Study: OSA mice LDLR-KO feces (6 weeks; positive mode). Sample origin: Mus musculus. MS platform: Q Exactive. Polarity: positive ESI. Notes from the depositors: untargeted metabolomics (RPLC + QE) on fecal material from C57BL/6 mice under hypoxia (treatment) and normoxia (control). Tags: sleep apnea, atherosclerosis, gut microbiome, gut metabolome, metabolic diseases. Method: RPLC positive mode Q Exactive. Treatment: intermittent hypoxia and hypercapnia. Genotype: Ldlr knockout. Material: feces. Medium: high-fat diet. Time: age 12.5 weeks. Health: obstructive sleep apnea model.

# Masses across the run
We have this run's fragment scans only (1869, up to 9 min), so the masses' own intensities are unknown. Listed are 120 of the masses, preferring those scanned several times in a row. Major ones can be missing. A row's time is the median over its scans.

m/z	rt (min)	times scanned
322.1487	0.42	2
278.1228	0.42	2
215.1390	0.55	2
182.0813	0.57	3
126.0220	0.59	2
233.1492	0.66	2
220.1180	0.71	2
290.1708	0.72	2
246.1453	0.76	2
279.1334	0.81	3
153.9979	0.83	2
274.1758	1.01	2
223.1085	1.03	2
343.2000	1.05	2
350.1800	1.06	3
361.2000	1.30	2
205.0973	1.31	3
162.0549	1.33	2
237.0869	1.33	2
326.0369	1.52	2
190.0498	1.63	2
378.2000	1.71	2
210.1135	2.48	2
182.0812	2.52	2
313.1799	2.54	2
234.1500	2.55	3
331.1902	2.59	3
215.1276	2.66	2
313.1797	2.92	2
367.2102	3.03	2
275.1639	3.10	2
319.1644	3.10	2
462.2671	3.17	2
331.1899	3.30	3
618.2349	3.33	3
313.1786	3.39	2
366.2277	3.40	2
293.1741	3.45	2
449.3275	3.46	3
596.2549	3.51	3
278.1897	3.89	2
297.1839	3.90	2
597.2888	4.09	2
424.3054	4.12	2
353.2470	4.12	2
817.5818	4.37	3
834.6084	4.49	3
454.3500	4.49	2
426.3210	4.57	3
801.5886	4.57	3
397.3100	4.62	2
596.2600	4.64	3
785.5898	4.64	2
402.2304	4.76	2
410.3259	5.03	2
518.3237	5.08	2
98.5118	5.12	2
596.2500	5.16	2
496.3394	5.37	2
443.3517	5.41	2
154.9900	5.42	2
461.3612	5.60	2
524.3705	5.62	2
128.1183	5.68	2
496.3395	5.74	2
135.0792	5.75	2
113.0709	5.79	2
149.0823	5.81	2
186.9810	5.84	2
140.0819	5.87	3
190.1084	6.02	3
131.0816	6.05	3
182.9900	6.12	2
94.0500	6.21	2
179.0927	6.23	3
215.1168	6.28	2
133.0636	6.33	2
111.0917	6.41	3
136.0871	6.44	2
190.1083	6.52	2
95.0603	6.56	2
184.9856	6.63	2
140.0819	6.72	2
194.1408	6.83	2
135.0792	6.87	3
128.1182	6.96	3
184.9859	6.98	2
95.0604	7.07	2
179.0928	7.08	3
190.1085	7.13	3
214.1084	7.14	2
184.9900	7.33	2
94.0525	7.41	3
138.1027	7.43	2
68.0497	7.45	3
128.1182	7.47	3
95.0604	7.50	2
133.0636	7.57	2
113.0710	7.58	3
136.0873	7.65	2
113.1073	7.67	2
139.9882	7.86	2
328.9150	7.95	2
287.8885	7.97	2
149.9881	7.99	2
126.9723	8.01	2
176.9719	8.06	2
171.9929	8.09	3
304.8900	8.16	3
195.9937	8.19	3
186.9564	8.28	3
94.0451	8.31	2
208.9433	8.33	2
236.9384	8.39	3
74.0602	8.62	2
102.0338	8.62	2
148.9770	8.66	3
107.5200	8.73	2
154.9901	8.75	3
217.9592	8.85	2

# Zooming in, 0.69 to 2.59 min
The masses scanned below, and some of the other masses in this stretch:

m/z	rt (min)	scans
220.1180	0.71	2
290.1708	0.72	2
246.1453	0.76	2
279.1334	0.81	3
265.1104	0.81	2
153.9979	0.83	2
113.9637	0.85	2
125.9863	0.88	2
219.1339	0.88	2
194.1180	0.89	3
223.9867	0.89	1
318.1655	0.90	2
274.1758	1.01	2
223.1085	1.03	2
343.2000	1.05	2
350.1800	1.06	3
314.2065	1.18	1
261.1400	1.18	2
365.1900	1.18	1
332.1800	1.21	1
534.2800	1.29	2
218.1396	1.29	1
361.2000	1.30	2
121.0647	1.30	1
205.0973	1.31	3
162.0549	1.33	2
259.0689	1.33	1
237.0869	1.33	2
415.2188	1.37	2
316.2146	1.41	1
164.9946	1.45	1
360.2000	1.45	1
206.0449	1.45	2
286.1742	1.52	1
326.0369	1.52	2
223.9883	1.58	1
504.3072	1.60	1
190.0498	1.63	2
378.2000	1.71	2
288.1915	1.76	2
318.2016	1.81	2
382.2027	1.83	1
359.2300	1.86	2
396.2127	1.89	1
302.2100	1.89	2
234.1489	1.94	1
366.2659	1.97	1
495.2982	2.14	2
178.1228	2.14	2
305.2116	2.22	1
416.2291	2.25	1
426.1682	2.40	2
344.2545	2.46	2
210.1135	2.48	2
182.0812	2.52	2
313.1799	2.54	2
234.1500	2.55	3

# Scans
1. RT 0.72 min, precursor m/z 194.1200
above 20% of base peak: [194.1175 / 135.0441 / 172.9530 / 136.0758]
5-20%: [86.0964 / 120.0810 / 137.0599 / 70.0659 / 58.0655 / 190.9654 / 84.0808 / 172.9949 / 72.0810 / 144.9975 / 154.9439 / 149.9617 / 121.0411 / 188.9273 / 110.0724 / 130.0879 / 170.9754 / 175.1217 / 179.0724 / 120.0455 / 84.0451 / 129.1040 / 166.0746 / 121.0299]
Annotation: Fragments with one fitting formula: 86.0964 C5H12N+, 84.0451 C4H6NO+, 72.0810 C4H10N+, 70.0659 C4H8N+, 58.0655 C3H8N+.

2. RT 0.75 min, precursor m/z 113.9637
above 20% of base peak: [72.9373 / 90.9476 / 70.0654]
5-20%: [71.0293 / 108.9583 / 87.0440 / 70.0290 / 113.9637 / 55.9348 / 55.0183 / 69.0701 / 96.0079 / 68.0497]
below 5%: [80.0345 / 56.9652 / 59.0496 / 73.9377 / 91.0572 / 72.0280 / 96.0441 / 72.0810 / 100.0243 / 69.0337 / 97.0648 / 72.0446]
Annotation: Likely iron adduct ion: FeC2H4NO+. Confidence 0.97.

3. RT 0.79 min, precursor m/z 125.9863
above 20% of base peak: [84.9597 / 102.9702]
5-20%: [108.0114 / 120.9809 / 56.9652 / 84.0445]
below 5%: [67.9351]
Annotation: Likely calcium adduct ion: CaC3H4NO2+. Confidence 0.65.

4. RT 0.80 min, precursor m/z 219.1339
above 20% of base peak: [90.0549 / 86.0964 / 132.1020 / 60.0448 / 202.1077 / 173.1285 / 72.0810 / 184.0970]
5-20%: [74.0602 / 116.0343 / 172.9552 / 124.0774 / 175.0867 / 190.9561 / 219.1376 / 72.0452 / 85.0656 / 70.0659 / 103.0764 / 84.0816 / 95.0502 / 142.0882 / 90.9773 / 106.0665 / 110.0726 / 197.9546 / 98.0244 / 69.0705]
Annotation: Tentatively Serylleucine, CC(C)CC(NC(=O)C(N)CO)C(=O)O or a related isomer (C9H18N2O4, [M+H]+). Confidence 0.63.
Candidates for C9H18N2O4 [M+H]+, with the chance of each:
- Serylleucine, CC(C)CC(NC(=O)C(N)CO)C(=O)O (0.19)
- Ser-Ile, CCC(C)C(NC(=O)C(N)CO)C(=O)O (0.19)
- not listed (0.62)
Annotated peaks:
- m/z 60.0448 C2H6NO+
- m/z 69.0705 C5H9+
- m/z 70.0659 C4H8N+
- m/z 72.0452 C3H6NO+
- m/z 72.0810 C4H10N+
- m/z 74.0602 C3H8NO+
- m/z 84.0816 C5H10N+
- m/z 85.0656 C5H9O+
- m/z 86.0964 C5H12N+
- m/z 90.0549 C3H8NO2+
- m/z 98.0244 C4H4NO2+
- m/z 116.0343 C4H6NO3+
- m/z 132.1020 C6H14NO2+ loss of C3H5NO2
- m/z 173.1285 C8H17N2O2+ loss of CH2O2
- m/z 184.0970 C9H14NO3+ loss of H2O + NH3
- m/z 202.1077 C9H16NO4+ loss of NH3

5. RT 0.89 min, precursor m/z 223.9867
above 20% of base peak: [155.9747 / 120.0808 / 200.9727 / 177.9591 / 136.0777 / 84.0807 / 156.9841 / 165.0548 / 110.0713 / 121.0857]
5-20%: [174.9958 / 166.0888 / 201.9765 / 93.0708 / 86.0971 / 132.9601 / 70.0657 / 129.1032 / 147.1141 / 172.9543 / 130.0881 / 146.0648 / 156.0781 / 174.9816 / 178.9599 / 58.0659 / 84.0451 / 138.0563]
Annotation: Reads as inorganic or metal-containing ion. A better scan would help confirm this. Confidence 0.73.

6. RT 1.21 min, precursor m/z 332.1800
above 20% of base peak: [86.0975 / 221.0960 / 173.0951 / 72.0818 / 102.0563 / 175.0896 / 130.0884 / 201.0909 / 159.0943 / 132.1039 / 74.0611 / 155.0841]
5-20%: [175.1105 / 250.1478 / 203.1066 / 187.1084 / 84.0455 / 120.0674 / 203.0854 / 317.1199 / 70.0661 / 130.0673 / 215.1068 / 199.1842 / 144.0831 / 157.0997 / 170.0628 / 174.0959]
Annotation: Ion formula probably C14H26N3O6+. A better scan would help confirm this.

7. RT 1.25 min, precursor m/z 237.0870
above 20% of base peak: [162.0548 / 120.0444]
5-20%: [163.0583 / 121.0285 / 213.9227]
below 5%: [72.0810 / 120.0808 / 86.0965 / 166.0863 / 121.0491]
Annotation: Likely 2-[(4-acetamidobenzoyl)amino]acetic acid, CC(=O)Nc1ccc(C(=O)NCC(=O)O)cc1 (C11H12N2O4, [M+H]+). Confidence 0.73.
Candidates for C11H12N2O4 [M+H]+, with the chance of each:
- 2-[(4-acetamidobenzoyl)amino]acetic acid, CC(=O)Nc1ccc(C(=O)NCC(=O)O)cc1 (0.73)
- not listed (0.27)
Annotated peaks:
- m/z 120.0444 C7H6NO+
- m/z 121.0285 C7H5O2+
- m/z 162.0548 C9H8NO2+ (piece *C(=O)c1ccc(NC(C)=O)cc1)

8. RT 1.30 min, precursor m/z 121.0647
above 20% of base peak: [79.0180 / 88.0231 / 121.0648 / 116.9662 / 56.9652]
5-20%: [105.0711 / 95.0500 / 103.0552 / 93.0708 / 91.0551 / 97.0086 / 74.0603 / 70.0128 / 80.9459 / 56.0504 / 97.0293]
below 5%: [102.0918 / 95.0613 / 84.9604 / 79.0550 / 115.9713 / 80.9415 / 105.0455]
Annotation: Composition C8H9O+; not identified further.

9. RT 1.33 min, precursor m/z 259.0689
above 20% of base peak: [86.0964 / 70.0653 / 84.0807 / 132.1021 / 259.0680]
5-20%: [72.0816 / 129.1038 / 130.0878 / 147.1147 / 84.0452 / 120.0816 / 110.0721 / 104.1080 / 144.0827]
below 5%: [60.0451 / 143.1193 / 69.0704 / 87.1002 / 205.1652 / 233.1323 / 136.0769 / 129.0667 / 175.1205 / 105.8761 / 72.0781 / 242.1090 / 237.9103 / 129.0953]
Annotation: Elutes with scan 7, and together they fit one molecule, C11H12N2O4, as [M+H]+ there and [M+Na]+ here. So this ion is probably C11H12N2NaO4+.

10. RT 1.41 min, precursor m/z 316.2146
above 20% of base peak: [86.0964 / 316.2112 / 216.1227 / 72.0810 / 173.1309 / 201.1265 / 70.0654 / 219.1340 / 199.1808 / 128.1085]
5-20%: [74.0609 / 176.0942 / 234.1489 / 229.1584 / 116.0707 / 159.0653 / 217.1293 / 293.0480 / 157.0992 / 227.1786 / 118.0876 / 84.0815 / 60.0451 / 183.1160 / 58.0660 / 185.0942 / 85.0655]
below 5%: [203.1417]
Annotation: Fragments with one fitting formula: 116.0707 C5H10NO2+, 86.0964 C5H12N+, 85.0655 C5H9O+, 84.0815 C5H10N+, 74.0609 C3H8NO+, 72.0810 C4H10N+, 70.0654 C4H8N+, 60.0451 C2H6NO+, 58.0660 C3H8N+.

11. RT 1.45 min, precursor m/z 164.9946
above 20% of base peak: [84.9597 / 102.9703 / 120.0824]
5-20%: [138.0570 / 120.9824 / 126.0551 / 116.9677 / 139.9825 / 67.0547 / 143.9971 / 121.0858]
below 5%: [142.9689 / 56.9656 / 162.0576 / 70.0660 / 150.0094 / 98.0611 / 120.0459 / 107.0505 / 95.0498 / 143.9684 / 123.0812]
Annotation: No confident match or formula.

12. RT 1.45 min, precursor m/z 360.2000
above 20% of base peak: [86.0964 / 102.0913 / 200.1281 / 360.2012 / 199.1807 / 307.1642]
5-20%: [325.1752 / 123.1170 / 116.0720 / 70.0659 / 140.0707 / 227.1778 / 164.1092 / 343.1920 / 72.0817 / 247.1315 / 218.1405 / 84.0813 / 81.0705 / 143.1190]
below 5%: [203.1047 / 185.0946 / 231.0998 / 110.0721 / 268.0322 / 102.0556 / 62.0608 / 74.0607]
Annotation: Tentative formulas, best first: C17H30NO7+, score 0.19. Fragments with one fitting formula: 140.0707 C7H10NO2+, 123.1170 C9H15+, 86.0964 C5H12N+, 84.0813 C5H10N+, 81.0705 C6H9+, 72.0817 C4H10N+, 70.0659 C4H8N+.

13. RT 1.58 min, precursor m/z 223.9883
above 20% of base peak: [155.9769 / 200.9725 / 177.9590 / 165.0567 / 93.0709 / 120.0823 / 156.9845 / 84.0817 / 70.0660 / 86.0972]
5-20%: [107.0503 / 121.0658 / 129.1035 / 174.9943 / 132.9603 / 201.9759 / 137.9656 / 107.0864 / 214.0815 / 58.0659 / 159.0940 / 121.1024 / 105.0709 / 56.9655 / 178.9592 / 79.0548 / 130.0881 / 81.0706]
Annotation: Reads as inorganic or metal-containing ion. A better scan would help confirm this. Confidence 0.78.

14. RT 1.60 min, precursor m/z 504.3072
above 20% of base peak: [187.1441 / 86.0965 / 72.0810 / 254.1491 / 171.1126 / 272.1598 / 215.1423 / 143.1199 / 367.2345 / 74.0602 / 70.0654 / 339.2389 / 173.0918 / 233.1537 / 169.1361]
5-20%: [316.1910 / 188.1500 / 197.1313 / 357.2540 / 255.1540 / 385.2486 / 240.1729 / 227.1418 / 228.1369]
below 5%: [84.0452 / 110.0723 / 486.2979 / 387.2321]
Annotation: Tentative formulas, best first: C27H42N3O6+, score 0.44. Fragments with one fitting formula: 173.0918 C7H13N2O3+, 86.0965 C5H12N+, 74.0602 C3H8NO+, 72.0810 C4H10N+, 70.0654 C4H8N+.

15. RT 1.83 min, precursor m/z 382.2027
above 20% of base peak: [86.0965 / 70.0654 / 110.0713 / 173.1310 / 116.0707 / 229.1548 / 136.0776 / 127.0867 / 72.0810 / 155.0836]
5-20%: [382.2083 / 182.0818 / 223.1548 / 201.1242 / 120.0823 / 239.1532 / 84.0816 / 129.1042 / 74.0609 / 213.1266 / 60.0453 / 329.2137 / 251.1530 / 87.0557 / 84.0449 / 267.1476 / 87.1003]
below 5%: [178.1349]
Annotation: Fragments with one fitting formula: 127.0867 C6H11N2O+, 116.0707 C5H10NO2+, 87.0557 C3H7N2O+, 86.0965 C5H12N+, 84.0816 C5H10N+, 84.0449 C4H6NO+, 74.0609 C3H8NO+, 72.0810 C4H10N+, 70.0654 C4H8N+.

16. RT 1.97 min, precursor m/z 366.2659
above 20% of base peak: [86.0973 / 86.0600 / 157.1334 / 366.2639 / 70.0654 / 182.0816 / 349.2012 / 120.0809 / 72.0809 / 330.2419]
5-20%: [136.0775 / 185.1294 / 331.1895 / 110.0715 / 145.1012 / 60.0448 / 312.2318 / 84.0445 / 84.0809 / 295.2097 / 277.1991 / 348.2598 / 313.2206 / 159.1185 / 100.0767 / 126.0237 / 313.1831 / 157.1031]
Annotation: Fragments with one fitting formula: 145.1012 C11H13+, 120.0809 C8H10N+, 86.0973 C5H12N+, 86.0600 C4H8NO+, 84.0809 C5H10N+, 84.0445 C4H6NO+, 72.0809 C4H10N+, 70.0654 C4H8N+, 60.0448 C2H6NO+.

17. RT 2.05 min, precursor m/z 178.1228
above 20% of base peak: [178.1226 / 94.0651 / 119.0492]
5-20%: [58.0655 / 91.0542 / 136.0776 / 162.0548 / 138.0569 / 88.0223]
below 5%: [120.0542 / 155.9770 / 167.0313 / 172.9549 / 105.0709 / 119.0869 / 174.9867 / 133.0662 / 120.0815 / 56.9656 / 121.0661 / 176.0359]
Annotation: C11H16NO+; most likely C11H15NO as [M+H]+. No structure assigned. Confidence 0.95.
Candidates for C11H15NO [M+H]+, with the chance of each:
- N-(4-propan-2-ylphenyl)acetamide, CC(=O)Nc1ccc(C(C)C)cc1 (0.10)
- 3-methyl-N-phenylbutanamide, CC(C)CC(=O)Nc1ccccc1 (0.07)
- 4-methyl-N-propan-2-ylbenzamide, Cc1ccc(C(=O)NC(C)C)cc1 (0.04)
- not listed (0.79)
Annotated peaks:
- m/z 58.0655 C3H8N+
- m/z 91.0542 C7H7+ loss of C4H9NO
- m/z 94.0651 C6H8N+ loss of C5H8O
- m/z 119.0492 C8H7O+ loss of C3H9N
- m/z 178.1226 C11H16NO+ precursor

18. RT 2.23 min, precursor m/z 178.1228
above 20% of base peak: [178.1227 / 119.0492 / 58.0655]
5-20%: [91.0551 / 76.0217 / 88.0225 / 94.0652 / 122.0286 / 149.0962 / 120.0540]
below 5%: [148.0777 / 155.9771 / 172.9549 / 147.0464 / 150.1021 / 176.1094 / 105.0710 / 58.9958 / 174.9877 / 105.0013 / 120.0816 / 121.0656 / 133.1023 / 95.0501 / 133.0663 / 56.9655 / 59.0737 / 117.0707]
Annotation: C11H16NO+; most likely C11H15NO as [M+H]+. No structure assigned. Confidence 0.91.
Annotated peaks:
- m/z 58.0655 C3H8N+
- m/z 91.0551 C7H7+ loss of C4H9NO
- m/z 94.0652 C6H8N+ loss of C5H8O
- m/z 119.0492 C8H7O+ loss of C3H9N
- m/z 120.0816 C8H10N+ loss of C3H6O
- m/z 149.0962 C10H13O+ loss of CH3N
- m/z 178.1227 C11H16NO+ precursor

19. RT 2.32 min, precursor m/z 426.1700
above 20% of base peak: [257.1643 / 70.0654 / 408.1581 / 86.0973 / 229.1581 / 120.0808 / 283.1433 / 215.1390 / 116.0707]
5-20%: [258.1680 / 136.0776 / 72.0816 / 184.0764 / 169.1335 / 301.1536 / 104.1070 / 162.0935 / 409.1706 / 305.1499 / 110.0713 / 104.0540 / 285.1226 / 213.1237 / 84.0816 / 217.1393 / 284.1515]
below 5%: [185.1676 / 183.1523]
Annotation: Formula C20H20FN7O3 ([M+H]+), rings plus double bonds: 14. No structure assigned.
Annotated peaks:
- m/z 70.0654 C4H8N+
- m/z 72.0816 C4H10N+
- m/z 84.0816 C5H10N+
- m/z 86.0973 C5H12N+
- m/z 104.1070 C5H14NO+
- m/z 110.0713 C5H8N3+
- m/z 116.0707 C5H10NO2+
- m/z 120.0808 C8H10N+
- m/z 136.0776 C5H11FNO2+
- m/z 213.1237 C10H17N2O3+
- m/z 217.1393 C15H18F+
- m/z 283.1433 C17H19N2O2+
- m/z 285.1226 C16H17N2O3+
- m/z 305.1499 C17H17N6+
- m/z 408.1581 C20H19FN7O2+ loss of H2O

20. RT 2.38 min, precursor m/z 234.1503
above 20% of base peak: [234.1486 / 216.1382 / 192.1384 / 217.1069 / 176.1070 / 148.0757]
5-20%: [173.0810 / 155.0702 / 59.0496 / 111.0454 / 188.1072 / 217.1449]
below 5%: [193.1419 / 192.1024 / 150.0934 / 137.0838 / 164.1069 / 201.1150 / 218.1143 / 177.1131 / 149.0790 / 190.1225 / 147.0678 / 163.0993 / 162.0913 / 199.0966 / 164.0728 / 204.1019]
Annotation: Composition C14H20NO2+; not identified further. Confidence 0.99.
Annotated peaks:
- m/z 59.0496 C3H7O+
- m/z 137.0838 C8H11NO+•
- m/z 148.0757 C9H10NO+ loss of C5H10O
- m/z 162.0913 C10H12NO+ loss of C4H8O
- m/z 164.1069 C10H14NO+ loss of C4H6O
- m/z 176.1070 C11H14NO+ loss of C3H6O
- m/z 188.1072 C12H14NO+ loss of C2H6O
- m/z 190.1225 C12H16NO+ loss of C2H4O
- m/z 192.1024 C11H14NO2+ loss of C3H6
- m/z 192.1384 C12H18NO+ loss of C2H2O
- m/z 201.1150 C13H15NO+•
- m/z 204.1019 C12H14NO2+ loss of C2H6
- m/z 216.1382 C14H18NO+ loss of H2O
- m/z 217.1449 C14H19NO+•
- m/z 234.1486 C14H20NO2+ precursor

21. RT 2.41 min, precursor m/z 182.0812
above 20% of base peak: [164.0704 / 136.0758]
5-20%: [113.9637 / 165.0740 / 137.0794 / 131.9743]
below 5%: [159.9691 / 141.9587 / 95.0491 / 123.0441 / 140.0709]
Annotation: C9H12NO3+; most likely C9H11NO3 as [M+H]+. No structure assigned. Confidence 0.90.
Annotated peaks:
- m/z 136.0758 C8H10NO+ loss of CH2O2
- m/z 164.0704 C9H10NO2+ loss of H2O

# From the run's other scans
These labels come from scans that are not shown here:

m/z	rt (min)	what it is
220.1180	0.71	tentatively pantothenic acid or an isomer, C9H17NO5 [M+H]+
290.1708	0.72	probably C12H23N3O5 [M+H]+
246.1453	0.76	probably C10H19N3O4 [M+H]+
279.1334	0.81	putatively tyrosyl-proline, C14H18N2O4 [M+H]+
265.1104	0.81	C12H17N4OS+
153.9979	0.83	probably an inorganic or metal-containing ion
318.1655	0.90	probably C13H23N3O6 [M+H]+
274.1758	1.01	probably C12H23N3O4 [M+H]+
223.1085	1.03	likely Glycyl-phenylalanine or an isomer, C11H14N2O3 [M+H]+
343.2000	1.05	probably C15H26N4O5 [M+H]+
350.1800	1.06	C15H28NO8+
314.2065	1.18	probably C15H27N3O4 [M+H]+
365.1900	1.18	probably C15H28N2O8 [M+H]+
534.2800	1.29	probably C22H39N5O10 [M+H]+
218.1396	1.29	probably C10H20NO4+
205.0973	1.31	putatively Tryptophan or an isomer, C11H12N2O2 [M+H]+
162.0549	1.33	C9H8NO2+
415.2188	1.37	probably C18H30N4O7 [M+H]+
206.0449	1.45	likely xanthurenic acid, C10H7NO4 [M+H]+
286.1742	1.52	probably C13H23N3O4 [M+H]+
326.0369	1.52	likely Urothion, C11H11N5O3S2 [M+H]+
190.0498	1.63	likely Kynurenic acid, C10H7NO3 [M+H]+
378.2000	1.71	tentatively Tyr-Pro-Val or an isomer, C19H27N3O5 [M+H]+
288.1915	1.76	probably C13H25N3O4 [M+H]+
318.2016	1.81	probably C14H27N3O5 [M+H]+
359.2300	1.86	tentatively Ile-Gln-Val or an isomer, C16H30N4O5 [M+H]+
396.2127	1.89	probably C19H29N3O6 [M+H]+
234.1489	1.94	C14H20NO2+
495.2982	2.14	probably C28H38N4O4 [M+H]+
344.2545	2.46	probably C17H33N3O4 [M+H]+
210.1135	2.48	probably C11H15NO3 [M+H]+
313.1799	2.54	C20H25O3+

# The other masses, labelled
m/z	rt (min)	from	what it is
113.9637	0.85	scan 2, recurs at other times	probably an iron adduct ion (perhaps background, or a peak's tail)
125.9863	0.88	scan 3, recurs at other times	probably a calcium adduct ion (perhaps background, or a peak's tail)
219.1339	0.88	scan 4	tentatively Serylleucine or an isomer, C9H18N2O4 [M+H]+
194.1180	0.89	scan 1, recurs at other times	no label (perhaps background, or a peak's tail)
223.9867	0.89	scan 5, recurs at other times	probably an inorganic or metal-containing ion (perhaps background, or a peak's tail)
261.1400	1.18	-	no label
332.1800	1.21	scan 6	tentatively C14H26N3O6+
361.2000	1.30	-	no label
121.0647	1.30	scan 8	probably C8H9O+
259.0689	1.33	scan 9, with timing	probably [M+Na]+ of the molecule that gives 237.0869 (likely 2-[(4-acetamidobenzoyl)amino]acetic acid)
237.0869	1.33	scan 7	likely 2-[(4-acetamidobenzoyl)amino]acetic acid, C11H12N2O4 [M+H]+
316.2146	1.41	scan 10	no label
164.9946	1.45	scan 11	no label
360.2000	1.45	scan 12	no label
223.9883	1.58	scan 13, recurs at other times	probably an inorganic or metal-containing ion (perhaps background, or a peak's tail)
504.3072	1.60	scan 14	no label
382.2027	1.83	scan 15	no label
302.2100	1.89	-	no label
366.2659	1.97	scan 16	no label
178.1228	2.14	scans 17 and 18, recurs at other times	probably C11H15NO [M+H]+ (perhaps background, or a peak's tail)
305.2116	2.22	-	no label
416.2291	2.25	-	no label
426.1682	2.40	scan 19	probably C20H20FN7O3 [M+H]+
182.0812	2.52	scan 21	probably C9H11NO3 [M+H]+
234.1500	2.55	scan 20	C14H20NO2+

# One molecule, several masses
- At 1.33 min, 2 masses probably come from one molecule, likely 2-[(4-acetamidobenzoyl)amino]acetic acid (C11H12N2O4): 237.0869 [M+H]+ and 259.0689 [M+Na]+.